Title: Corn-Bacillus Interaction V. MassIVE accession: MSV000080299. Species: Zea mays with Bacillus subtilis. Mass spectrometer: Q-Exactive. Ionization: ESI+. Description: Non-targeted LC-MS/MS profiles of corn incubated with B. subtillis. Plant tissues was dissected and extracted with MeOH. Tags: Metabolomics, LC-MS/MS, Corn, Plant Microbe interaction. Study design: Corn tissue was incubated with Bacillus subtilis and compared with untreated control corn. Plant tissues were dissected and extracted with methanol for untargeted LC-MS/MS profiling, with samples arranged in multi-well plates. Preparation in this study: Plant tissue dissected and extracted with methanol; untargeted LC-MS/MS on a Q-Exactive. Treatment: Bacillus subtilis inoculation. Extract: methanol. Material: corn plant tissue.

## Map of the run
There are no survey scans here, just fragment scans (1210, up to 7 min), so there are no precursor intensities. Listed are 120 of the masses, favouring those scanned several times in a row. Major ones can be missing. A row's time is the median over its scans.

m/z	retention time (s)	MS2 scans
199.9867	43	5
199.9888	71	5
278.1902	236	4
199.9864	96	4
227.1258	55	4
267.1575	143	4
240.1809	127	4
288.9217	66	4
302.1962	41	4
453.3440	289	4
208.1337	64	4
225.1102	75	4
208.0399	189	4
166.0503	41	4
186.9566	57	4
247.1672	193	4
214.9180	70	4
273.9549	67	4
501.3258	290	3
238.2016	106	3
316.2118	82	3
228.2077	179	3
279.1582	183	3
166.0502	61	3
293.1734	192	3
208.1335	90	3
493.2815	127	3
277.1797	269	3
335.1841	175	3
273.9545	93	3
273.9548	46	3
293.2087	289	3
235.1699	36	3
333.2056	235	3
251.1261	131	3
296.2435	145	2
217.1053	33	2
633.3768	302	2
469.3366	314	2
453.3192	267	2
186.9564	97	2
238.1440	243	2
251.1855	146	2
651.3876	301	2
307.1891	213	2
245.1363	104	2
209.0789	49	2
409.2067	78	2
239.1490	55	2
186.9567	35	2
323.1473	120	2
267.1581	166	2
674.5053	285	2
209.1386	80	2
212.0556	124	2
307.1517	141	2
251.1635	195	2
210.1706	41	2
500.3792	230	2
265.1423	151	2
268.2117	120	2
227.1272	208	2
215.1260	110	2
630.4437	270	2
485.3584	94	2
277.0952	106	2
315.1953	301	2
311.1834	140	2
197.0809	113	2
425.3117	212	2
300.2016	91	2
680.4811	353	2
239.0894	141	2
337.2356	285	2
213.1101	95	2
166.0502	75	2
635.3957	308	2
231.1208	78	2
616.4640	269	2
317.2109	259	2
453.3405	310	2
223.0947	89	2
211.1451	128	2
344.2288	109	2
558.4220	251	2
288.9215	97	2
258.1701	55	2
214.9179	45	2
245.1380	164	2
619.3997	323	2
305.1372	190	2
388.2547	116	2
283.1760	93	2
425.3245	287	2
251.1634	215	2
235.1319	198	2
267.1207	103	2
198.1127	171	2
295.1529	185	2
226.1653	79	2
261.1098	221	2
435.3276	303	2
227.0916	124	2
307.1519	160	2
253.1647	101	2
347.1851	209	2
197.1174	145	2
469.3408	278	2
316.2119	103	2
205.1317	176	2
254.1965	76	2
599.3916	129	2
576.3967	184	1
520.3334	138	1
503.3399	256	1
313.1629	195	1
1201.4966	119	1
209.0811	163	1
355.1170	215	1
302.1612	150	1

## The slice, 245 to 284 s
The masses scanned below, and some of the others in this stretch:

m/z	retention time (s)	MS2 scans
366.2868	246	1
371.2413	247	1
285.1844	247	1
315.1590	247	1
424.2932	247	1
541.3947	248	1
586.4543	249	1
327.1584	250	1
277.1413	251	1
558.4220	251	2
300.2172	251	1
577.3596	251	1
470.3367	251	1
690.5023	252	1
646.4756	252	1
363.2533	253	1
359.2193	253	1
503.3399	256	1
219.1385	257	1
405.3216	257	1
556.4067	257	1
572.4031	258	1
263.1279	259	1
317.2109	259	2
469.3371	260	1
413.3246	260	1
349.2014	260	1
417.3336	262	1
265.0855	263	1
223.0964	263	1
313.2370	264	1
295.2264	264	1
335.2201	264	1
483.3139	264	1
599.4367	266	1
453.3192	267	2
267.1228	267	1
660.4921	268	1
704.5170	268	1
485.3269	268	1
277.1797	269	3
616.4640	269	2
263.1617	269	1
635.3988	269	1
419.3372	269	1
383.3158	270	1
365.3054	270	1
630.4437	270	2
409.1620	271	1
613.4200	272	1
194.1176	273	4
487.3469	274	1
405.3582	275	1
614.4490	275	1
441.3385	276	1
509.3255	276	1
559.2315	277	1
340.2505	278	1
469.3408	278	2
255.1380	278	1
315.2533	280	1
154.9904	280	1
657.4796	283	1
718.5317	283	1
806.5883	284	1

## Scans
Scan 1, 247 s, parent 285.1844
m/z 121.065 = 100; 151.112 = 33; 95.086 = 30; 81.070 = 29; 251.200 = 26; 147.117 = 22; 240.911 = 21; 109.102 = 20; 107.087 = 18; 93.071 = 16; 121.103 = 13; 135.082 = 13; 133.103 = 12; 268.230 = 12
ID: Composition C19H25O2+; not identified further. Estimated probability 1.00. Likely class: Steroids and steroid derivatives.
Ranked candidates: Androsta-1,4-Dien-3,17-Dione, CC12C=CC(=O)C=C1CCC1C2CCC2(C)C(=O)CCC12 as [M+H]+, p=0.34 | CC12C=CC(=O)C=C1CCC1C2CCC2(C)C(O)CCC12O as [M+H-H2O]+, p=0.12 | CC12CCC3C(CCC4=CC(=O)C=CC43C)C1CC(=O)C2 as [M+H]+, p=0.10 | CC12C=CC(=O)C=C1CCC1C3CC=CC3(CO)CCC12 as [M+H]+, p=0.09 | not listed, p=0.35
Fragment ions: 81.070: C6H9+ | 93.071: C7H9+ | 95.086: C7H11+ | 121.065: C8H9O+ | 147.117: C11H15+ | 151.112: C10H15O+

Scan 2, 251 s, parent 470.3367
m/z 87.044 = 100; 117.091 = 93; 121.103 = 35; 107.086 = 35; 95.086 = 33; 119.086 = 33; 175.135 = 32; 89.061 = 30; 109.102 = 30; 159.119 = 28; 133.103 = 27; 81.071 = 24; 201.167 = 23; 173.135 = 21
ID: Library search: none. Formula: undetermined. Fragments with one fitting formula: 119.086 C9H11+, 117.091 C6H13O2+, 107.086 C8H11+, 95.086 C7H11+, 87.044 C4H7O2+, 81.071 C6H9+.

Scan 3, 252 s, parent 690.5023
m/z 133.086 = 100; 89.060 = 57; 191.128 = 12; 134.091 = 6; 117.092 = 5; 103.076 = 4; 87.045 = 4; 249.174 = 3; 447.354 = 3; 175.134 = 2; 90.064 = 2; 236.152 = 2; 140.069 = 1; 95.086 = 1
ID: Ion C33H72NO13+, likely [M+NH4]+ of C33H68O13; structure open. Estimated probability 0.91. Likely class: Organooxygen compounds.
Fragment ions: 89.060: C4H9O2+ | 133.086: C6H13O3+ | 191.128: C9H19O4+

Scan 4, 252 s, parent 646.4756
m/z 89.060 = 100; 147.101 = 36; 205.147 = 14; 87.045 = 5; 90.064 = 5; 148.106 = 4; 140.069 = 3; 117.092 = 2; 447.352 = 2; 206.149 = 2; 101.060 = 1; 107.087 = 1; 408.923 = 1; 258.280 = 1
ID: Ion C31H68NO12+, likely [M+NH4]+ of C31H64O12; structure open. Estimated probability 0.97.
Ranked candidates for C31H64O12 [M+NH4]+: CC(CO)OCC(C)OCC(C)OCC(C)OCC(C)OCC(C)OCC(C)OCC(C)OCC(C)OCCOCCO (in silico), p=0.13 | COCC(O)COC(C)COC(C)COC(C)COC(C)COC(C)COC(C)COC(C)COC(C)COC(C)CO, p=0.06 | CC(O)COC(C)COC(C)COC(C)COC(C)COC(C)COC(C)COC(C)COC(C)COCCOCCO (in silico), p=0.03 | not listed, p=0.78
Fragment ions: 87.045: C4H7O2+ | 89.060: C4H9O2+ | 147.101: C7H15O3+ | 205.147: C13H19NO+•

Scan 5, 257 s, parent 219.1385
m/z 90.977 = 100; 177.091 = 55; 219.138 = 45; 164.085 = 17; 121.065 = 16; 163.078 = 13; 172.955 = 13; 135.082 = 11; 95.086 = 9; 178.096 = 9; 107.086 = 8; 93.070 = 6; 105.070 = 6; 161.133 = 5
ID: Composition C14H19O2+; not identified further.

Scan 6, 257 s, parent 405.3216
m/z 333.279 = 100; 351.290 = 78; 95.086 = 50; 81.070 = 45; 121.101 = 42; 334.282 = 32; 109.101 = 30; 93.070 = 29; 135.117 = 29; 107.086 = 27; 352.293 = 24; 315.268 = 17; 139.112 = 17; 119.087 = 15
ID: Ion C22H45O6+, likely [M+H]+ of C22H44O6; structure open. Estimated probability 0.99. Likely class: Fatty Acyls.
Ranked candidates for C22H44O6 [M+H]+: CCCCCCCC(O)C(O)CCC(O)C(O)CCCCCCCCC(=O)O (in silico), p=0.07 | 3,5,10,14,15-pentahydroxy-12,16-dimethylicosan-2-one, CCCCC(C)C(O)C(O)CC(C)CC(O)CCCCC(O)CC(O)C(C)=O, p=0.07 | 9,10,12,13-tetrahydroxydocosanoic acid, CCCCCCCCCC(O)C(O)CC(O)C(O)CCCCCCCC(=O)O, p=0.07 | not listed, p=0.79
Fragment ions: 81.070: C6H9+ | 93.070: C7H9+ | 95.086: C7H11+ | 107.086: C8H11+ | 109.101: C8H13+ | 121.101: C9H13+ | 135.117: C10H15+ | 139.112: C9H15O+ | 315.268: C22H35O+ | 333.279: C22H37O2+ | 351.290: C22H39O3+

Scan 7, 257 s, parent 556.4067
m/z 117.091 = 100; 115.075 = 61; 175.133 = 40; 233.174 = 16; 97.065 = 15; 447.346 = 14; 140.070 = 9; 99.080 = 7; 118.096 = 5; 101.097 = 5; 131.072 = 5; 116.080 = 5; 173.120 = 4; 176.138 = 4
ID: Ion C27H58NO10+, likely [M+NH4]+ of C27H54O10; structure open. Estimated probability 0.95.
Fragment ions: 97.065: C6H9O+ | 99.080: C6H11O+ | 101.097: C6H13O+ | 115.075: C6H11O2+ | 117.091: C6H13O2+ | 175.133: C9H19O3+ | 233.174: C12H25O4+

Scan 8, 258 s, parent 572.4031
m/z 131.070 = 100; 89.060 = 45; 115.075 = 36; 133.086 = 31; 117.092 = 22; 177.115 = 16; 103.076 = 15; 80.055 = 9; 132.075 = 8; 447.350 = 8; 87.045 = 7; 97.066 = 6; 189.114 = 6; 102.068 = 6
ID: Ion C27H58NO11+, likely [M+NH4]+ of C27H54O11; structure open. Estimated probability 0.92. Likely class: Organooxygen compounds.
Fragment ions: 87.045: C4H7O2+ | 89.060: C4H9O2+ | 103.076: C5H11O2+ | 115.075: C6H11O2+ | 131.070: C6H11O3+ | 133.086: C6H13O3+ | 177.115: C11H15NO+•

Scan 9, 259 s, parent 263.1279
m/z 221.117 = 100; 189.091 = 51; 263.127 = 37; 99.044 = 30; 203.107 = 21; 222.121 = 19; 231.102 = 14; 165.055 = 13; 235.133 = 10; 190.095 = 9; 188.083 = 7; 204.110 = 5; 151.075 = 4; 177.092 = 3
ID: Composition C15H19O4+; not identified further. Estimated probability 1.00.
Fragment ions: 99.044: C5H7O2+ | 151.075: C9H11O2+ | 165.055: C9H9O3+ | 189.091: C12H13O2+ | 203.107: C13H15O2+ | 221.117: C13H17O3+ | 231.102: C14H15O3+ | 235.133: C14H19O3+ | 263.127: C15H19O4+ precursor

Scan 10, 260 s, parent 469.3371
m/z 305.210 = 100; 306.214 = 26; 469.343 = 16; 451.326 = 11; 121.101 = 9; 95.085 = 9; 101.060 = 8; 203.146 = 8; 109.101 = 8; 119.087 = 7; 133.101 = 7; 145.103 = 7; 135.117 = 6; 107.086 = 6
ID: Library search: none. Formula: undetermined. Losses from the precursor: H2O to 451.326. Fragments with one fitting formula: 135.117 C10H15+, 133.101 C10H13+, 121.101 C9H13+, 109.101 C8H13+, 107.086 C8H11+, 101.060 C5H9O2+, 95.085 C7H11+.

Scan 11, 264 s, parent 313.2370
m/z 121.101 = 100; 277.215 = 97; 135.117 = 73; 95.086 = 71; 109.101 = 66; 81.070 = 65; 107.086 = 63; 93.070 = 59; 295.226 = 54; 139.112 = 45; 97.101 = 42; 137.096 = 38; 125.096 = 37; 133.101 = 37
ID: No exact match. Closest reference: FA 18:2;O3 ([M+H-H2O]+ 311.2217), shifted by +2.0157 (+H2). That gives C18H33O4+. The link is tentative.
Fragment ions: 81.070: C6H9+ | 93.070: C7H9+ | 95.086: C7H11+ | 97.101: C7H13+ | 107.086: C8H11+ | 109.101: C8H13+ | 121.101: C9H13+ | 125.096: C8H13O+ | 133.101: C10H13+ | 135.117: C10H15+ | 137.096: C9H13O+ | 139.112: C9H15O+ | 277.215: C18H29O2+ | 295.226: C18H31O3+

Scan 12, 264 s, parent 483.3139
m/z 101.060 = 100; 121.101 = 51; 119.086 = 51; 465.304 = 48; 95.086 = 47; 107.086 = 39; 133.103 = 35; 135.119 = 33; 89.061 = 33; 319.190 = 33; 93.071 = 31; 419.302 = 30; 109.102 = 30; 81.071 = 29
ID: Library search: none. Formula: undetermined. Losses from the precursor: H2O to 465.304. Fragments with one fitting formula: 121.101 C9H13+, 119.086 C9H11+, 107.086 C8H11+, 101.060 C5H9O2+, 95.086 C7H11+, 81.071 C6H9+.

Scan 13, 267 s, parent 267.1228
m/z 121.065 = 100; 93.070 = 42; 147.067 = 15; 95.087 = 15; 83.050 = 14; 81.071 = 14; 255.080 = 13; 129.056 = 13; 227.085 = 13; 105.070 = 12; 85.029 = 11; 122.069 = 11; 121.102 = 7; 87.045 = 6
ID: Composition C14H19O5+; not identified further. Estimated probability 0.99.
Fragment ions: 81.071: C6H9+ | 83.050: C5H7O+ | 85.029: C4H5O2+ | 87.045: C4H7O2+ | 93.070: C7H9+ | 105.070: C8H9+ | 121.065: C8H9O+

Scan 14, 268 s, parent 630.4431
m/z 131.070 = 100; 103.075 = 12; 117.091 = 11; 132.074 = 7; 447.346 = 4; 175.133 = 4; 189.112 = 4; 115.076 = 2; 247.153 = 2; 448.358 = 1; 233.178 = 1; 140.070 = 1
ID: Ion C30H64NO12+, likely [M+NH4]+ of C30H60O12; structure open. Estimated probability 0.96.
Ranked candidates for C30H60O12 [M+NH4]+: CC(O)COC(C)COC(C)COC(C)COC(C)COC(C)COC(C)COC(C)COC(C)COC(C)C(=O)O (in silico), p=0.09 | CC(O)COC(C)COC(C)COC(C)COC(C)COC(C)COC(C)COC(C)COC(C)COCCC(=O)O, p=0.06 | not listed, p=0.85
Fragment ions: 103.075: C5H11O2+ | 117.091: C6H13O2+ | 131.070: C6H11O3+ | 175.133: C9H19O3+

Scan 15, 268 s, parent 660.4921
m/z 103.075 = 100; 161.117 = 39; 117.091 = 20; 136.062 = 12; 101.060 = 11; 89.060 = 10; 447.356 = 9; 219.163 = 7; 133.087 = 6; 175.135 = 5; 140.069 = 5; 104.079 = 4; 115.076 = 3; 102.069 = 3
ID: Ion C32H70NO12+, likely [M+NH4]+ of C32H66O12; structure open. Estimated probability 0.90. Likely class: Organooxygen compounds.
Ranked candidates for C32H66O12 [M+NH4]+: CC(O)COC(C)COC(C)COC(C)COC(C)COC(C)COC(C)COC(C)COC(C)COC(C)COCCO (in silico), p=0.08 | CC(CO)OCC(C)OCC(C)OCC(C)OCC(C)OCC(C)OCC(C)OCC(C)OCC(C)OCC(C)OCCO (in silico), p=0.04 | CCOCC(O)COC(C)COC(C)COC(C)COC(C)COC(C)COC(C)COC(C)COC(C)COC(C)CO, p=0.04 | COCCOCCOC(C)COC(C)COC(C)COC(C)COC(C)COC(C)COC(C)COC(C)COCCOC (in silico), p=0.03 | not listed, p=0.81
Fragment ions: 89.060: C4H9O2+ | 101.060: C5H9O2+ | 103.075: C5H11O2+ | 117.091: C6H13O2+ | 161.117: C8H17O3+

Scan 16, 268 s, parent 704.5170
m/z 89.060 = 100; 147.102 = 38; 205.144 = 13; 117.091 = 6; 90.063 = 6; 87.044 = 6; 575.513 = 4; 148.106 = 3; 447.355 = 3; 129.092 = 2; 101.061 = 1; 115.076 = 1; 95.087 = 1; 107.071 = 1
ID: Ion C34H74NO13+, likely [M+NH4]+ of C34H70O13; structure open. Estimated probability 0.95. Likely class: Organooxygen compounds.
Fragment ions: 87.044: C4H7O2+ | 89.060: C4H9O2+ | 117.091: C6H13O2+ | 147.102: C7H15O3+ | 205.144: C10H21O4+

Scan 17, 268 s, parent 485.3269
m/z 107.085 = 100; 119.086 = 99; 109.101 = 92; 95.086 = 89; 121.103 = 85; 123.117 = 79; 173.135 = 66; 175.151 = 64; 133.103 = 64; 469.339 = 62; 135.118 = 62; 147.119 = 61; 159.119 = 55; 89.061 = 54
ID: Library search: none. Formula: undetermined. Fragments with one fitting formula: 123.117 C9H15+, 119.086 C9H11+, 109.101 C8H13+, 107.085 C8H11+, 95.086 C7H11+, 89.061 C4H9O2+.

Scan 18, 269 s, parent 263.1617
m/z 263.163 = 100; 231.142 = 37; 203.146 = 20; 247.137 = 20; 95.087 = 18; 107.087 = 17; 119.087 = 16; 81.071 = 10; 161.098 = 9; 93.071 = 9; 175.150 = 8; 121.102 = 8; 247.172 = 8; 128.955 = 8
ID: Ion formula probably C14H24NaO3+. The call may need more than this one scan.

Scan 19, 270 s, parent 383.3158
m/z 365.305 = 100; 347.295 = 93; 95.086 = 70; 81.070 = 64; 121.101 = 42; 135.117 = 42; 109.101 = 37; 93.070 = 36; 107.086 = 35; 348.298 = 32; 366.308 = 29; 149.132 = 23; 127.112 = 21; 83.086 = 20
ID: Ion C23H43O4+, likely [M+H]+ of C23H42O4; structure open. Estimated probability 0.88.
Fragment ions: 81.070: C6H9+ | 83.086: C6H11+ | 93.070: C7H9+ | 95.086: C7H11+ | 107.086: C8H11+ | 109.101: C8H13+ | 121.101: C9H13+ | 127.112: C8H15O+ | 135.117: C10H15+ | 149.132: C11H17+ | 347.295: C23H39O2+ | 365.305: C23H41O3+

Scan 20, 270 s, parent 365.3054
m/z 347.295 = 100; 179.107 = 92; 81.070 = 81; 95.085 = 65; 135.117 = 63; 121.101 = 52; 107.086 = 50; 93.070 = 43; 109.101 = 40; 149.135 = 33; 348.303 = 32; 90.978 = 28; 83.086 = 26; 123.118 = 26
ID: Appears at about the same time as scan 19, and together they fit one molecule, C23H42O4, as [M+H]+ there and [M+H-H2O]+ here. The ion is then C23H41O3+.
Fragment ions: 81.070: C6H9+ | 83.086: C6H11+ | 93.070: C7H9+ | 95.085: C7H11+ | 107.086: C8H11+ | 109.101: C8H13+ | 121.101: C9H13+ | 135.117: C10H15+ | 179.107: C11H15O2+ | 347.295: C23H39O2+

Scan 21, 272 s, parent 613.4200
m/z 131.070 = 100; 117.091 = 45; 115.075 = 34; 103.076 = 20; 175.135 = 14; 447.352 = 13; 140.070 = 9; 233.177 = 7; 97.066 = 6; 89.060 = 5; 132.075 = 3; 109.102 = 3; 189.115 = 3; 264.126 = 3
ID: Ion formula probably C30H61O12+. This ion alone may not settle the call. Estimated probability 0.72.
Fragment ions: 89.060: C4H9O2+ | 97.066: C6H9O+ | 115.075: C6H11O2+ | 117.091: C6H13O2+ | 131.070: C6H11O3+

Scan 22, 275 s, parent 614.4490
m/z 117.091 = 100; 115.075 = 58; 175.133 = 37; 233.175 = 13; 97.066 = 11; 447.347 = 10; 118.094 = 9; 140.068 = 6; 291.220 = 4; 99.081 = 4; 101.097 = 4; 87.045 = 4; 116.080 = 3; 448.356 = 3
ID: Ion C30H64NO11+, likely [M+NH4]+ of C30H60O11; structure open. Estimated probability 0.94. Likely class: Organooxygen compounds.
Ranked candidates for C30H60O11 [M+NH4]+: CC(O)COC(C)COC(C)COC(C)COC(C)COC(C)COC(C)COC(C)COC(C)COCC1CO1 (in silico), p=0.14 | CC(CO)OCC(C)OCC(C)OCC(C)OCC(C)OCC(C)OCC(C)OCC(C)OCC(C)OCC1CO1 (in silico), p=0.03 | not listed, p=0.83
Fragment ions: 87.045: C4H7O2+ | 97.066: C6H9O+ | 99.081: C6H11O+ | 101.097: C6H13O+ | 115.075: C6H11O2+ | 117.091: C6H13O2+ | 175.133: C9H19O3+ | 233.175: C12H25O4+

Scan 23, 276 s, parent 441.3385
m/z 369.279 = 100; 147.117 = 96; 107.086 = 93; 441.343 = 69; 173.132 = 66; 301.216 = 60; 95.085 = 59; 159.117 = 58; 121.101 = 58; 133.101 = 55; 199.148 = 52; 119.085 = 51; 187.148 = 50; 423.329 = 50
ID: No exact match. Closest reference: 9-acetyl-17-hydroxy-10,14-dimethyl-20-oxahexacyclo[11.9.0.0<2,10>.0<4,9>.0<14, 19>.0<19,21>]docosane, CC(=O)C12CCCCC1CC1C3CC4OC45CC(O)CCC5(C)C3CCC12C ([M+H]+ 387.2894), shifted by +54.0470 (+C4H6). Formula C29H44O3, [M+H]+. The scaffold is a hypothesis.
Fragment ions: 95.085: C7H11+ | 107.086: C8H11+ | 119.085: C9H11+ | 121.101: C9H13+ | 133.101: C10H13+ | 147.117: C11H15+ | 159.117: C12H15+ | 173.132: C13H17+ | 187.148: C14H19+ | 199.148: C15H19+ | 369.279: C25H37O2+

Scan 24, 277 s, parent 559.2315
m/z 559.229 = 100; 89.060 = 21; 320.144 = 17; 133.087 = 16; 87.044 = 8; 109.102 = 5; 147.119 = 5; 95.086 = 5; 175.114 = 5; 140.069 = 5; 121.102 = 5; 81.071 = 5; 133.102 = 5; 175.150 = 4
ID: Ion formula probably C31H36NaO8+. Estimated probability 0.81.
Fragment ions: 81.071: C6H9+ | 87.044: C4H7O2+ | 95.086: C7H11+ | 109.102: C8H13+ | 121.102: C9H13+ | 133.102: C10H13+ | 559.229: C31H36NaO8+ precursor

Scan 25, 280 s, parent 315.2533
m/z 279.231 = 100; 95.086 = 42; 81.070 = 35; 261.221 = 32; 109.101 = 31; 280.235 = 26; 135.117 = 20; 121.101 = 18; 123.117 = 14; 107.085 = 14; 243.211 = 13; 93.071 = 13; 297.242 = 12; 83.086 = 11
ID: Ion C18H35O4+, likely [M+H]+ of C18H34O4; structure open. Estimated probability 0.80.
Ranked candidates for C18H34O4 [M+H]+: 18-hydroxy-(9,10)-epoxy-octadecanoate, O=C(O)CCCCCCCC1OC1CCCCCCCCO, p=0.10 | not listed, p=0.90
Fragment ions: 81.070: C6H9+ | 83.086: C6H11+ | 93.071: C7H9+ | 95.086: C7H11+ | 107.085: C8H11+ | 109.101: C8H13+ | 121.101: C9H13+ | 123.117: C9H15+ | 135.117: C10H15+ | 243.211: C18H27+ | 261.221: C18H29O+ | 279.231: C18H31O2+ | 297.242: C18H33O3+

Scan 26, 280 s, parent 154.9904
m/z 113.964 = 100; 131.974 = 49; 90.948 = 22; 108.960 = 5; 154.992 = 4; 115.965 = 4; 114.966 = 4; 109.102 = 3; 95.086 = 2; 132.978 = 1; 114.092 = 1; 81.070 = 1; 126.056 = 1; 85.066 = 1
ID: Reads as inorganic or metal-containing ion. Estimated probability 0.80.

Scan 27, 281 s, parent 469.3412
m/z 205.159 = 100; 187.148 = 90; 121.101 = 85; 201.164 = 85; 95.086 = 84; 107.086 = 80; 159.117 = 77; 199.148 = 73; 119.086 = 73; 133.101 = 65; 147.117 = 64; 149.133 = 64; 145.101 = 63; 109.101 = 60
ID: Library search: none. Formula: undetermined. Fragments with one fitting formula: 159.117 C12H15+, 149.133 C11H17+, 147.117 C11H15+, 145.101 C11H13+, 133.101 C10H13+, 121.101 C9H13+, 119.086 C9H11+, 109.101 C8H13+, 107.086 C8H11+, 95.086 C7H11+.

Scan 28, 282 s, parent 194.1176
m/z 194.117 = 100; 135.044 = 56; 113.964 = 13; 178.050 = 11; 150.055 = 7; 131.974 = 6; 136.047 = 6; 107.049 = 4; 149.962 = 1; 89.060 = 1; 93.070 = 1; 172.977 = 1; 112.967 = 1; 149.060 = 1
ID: Ion C11H16NO2+, likely [M+H]+ of C11H15NO2; structure open. Estimated probability 0.74.
Fragment ions: 107.049: C7H7O+ | 135.044: C8H7O2+ | 150.055: C8H8NO2+ | 194.117: C11H16NO2+ precursor

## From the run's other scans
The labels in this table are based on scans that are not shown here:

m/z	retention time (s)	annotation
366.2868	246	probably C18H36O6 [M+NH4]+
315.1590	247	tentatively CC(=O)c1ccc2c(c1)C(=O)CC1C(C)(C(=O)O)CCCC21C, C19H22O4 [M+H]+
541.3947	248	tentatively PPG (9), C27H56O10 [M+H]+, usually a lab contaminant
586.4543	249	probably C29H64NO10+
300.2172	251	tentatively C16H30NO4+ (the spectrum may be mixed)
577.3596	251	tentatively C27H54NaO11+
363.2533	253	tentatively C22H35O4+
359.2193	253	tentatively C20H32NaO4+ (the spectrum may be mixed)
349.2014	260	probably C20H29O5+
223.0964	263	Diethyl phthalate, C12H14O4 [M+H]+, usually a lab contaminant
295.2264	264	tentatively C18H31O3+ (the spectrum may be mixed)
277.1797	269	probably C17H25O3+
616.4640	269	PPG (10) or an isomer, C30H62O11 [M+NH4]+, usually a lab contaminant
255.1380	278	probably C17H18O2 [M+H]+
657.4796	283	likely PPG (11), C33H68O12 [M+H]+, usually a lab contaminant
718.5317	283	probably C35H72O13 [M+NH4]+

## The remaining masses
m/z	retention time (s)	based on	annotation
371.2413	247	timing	probably [M+Na]+ of the molecule that gives 366.2868 (C18H36O6)
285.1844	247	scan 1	C19H25O2+
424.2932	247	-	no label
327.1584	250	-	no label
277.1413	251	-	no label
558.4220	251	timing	probably [M+NH4]+ of the molecule that gives 541.3947 (tentatively PPG (9)), usually a lab contaminant
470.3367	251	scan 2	no label
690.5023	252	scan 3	probably C33H68O13 [M+NH4]+
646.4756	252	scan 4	probably C31H64O12 [M+NH4]+
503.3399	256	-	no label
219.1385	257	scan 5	probably C14H19O2+
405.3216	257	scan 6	probably C22H44O6 [M+H]+
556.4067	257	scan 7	probably C27H54O10 [M+NH4]+
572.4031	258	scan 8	probably C27H54O11 [M+NH4]+
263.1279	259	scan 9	C15H19O4+
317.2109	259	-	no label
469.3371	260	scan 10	no label
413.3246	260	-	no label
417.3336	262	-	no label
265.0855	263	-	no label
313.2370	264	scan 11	C18H33O4+
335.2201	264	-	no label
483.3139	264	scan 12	no label
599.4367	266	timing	probably [M+H]+ of the molecule that gives 616.4640 (PPG (10) or an isomer), usually a lab contaminant
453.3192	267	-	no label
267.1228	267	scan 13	C14H19O5+
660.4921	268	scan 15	probably C32H66O12 [M+NH4]+
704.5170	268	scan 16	probably C34H70O13 [M+NH4]+
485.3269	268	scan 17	no label
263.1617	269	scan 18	tentatively C14H24NaO3+
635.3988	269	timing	probably [M+Na]+ of the molecule that gives 630.4437 (C30H60O12)
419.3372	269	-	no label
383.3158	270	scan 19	probably C23H42O4 [M+H]+
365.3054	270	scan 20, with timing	probably [M+H-H2O]+ of the molecule that gives 383.3158 (C23H42O4)
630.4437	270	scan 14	probably C30H60O12 [M+NH4]+
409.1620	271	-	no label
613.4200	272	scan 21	tentatively C30H61O12+
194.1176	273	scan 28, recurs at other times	probably C11H15NO2 [M+H]+ (perhaps background, or a peak's tail)
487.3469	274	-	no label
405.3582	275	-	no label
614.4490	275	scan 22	probably C30H60O11 [M+NH4]+
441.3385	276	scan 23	probably C29H44O3 [M+H]+
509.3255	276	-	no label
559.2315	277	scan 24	tentatively C31H36NaO8+
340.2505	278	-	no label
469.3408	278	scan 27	no label
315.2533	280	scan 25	probably C18H34O4 [M+H]+
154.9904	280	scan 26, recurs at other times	probably an inorganic or metal-containing ion (perhaps background, or a peak's tail)
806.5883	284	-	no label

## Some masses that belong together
- At 246 s, 2 masses probably come from one molecule, C18H36O6: 366.2868 [M+NH4]+ and 371.2413 [M+Na]+.
- At 248 s, 2 masses probably come from one molecule, tentatively PPG (9) (C27H56O10), usually a lab contaminant: 541.3947 [M+H]+ and 558.4220 [M+NH4]+.
- At 269 s, 2 masses probably come from one molecule, PPG (10) or an isomer (C30H62O11), usually a lab contaminant: 616.4640 [M+NH4]+ and 599.4367 [M+H]+.
- At 270 s, 2 masses probably come from one molecule, C23H42O4: 383.3158 [M+H]+ and 365.3054 [M+H-H2O]+.
- At 270 s, 2 masses probably come from one molecule, C30H60O12: 630.4437 [M+NH4]+ and 635.3988 [M+Na]+.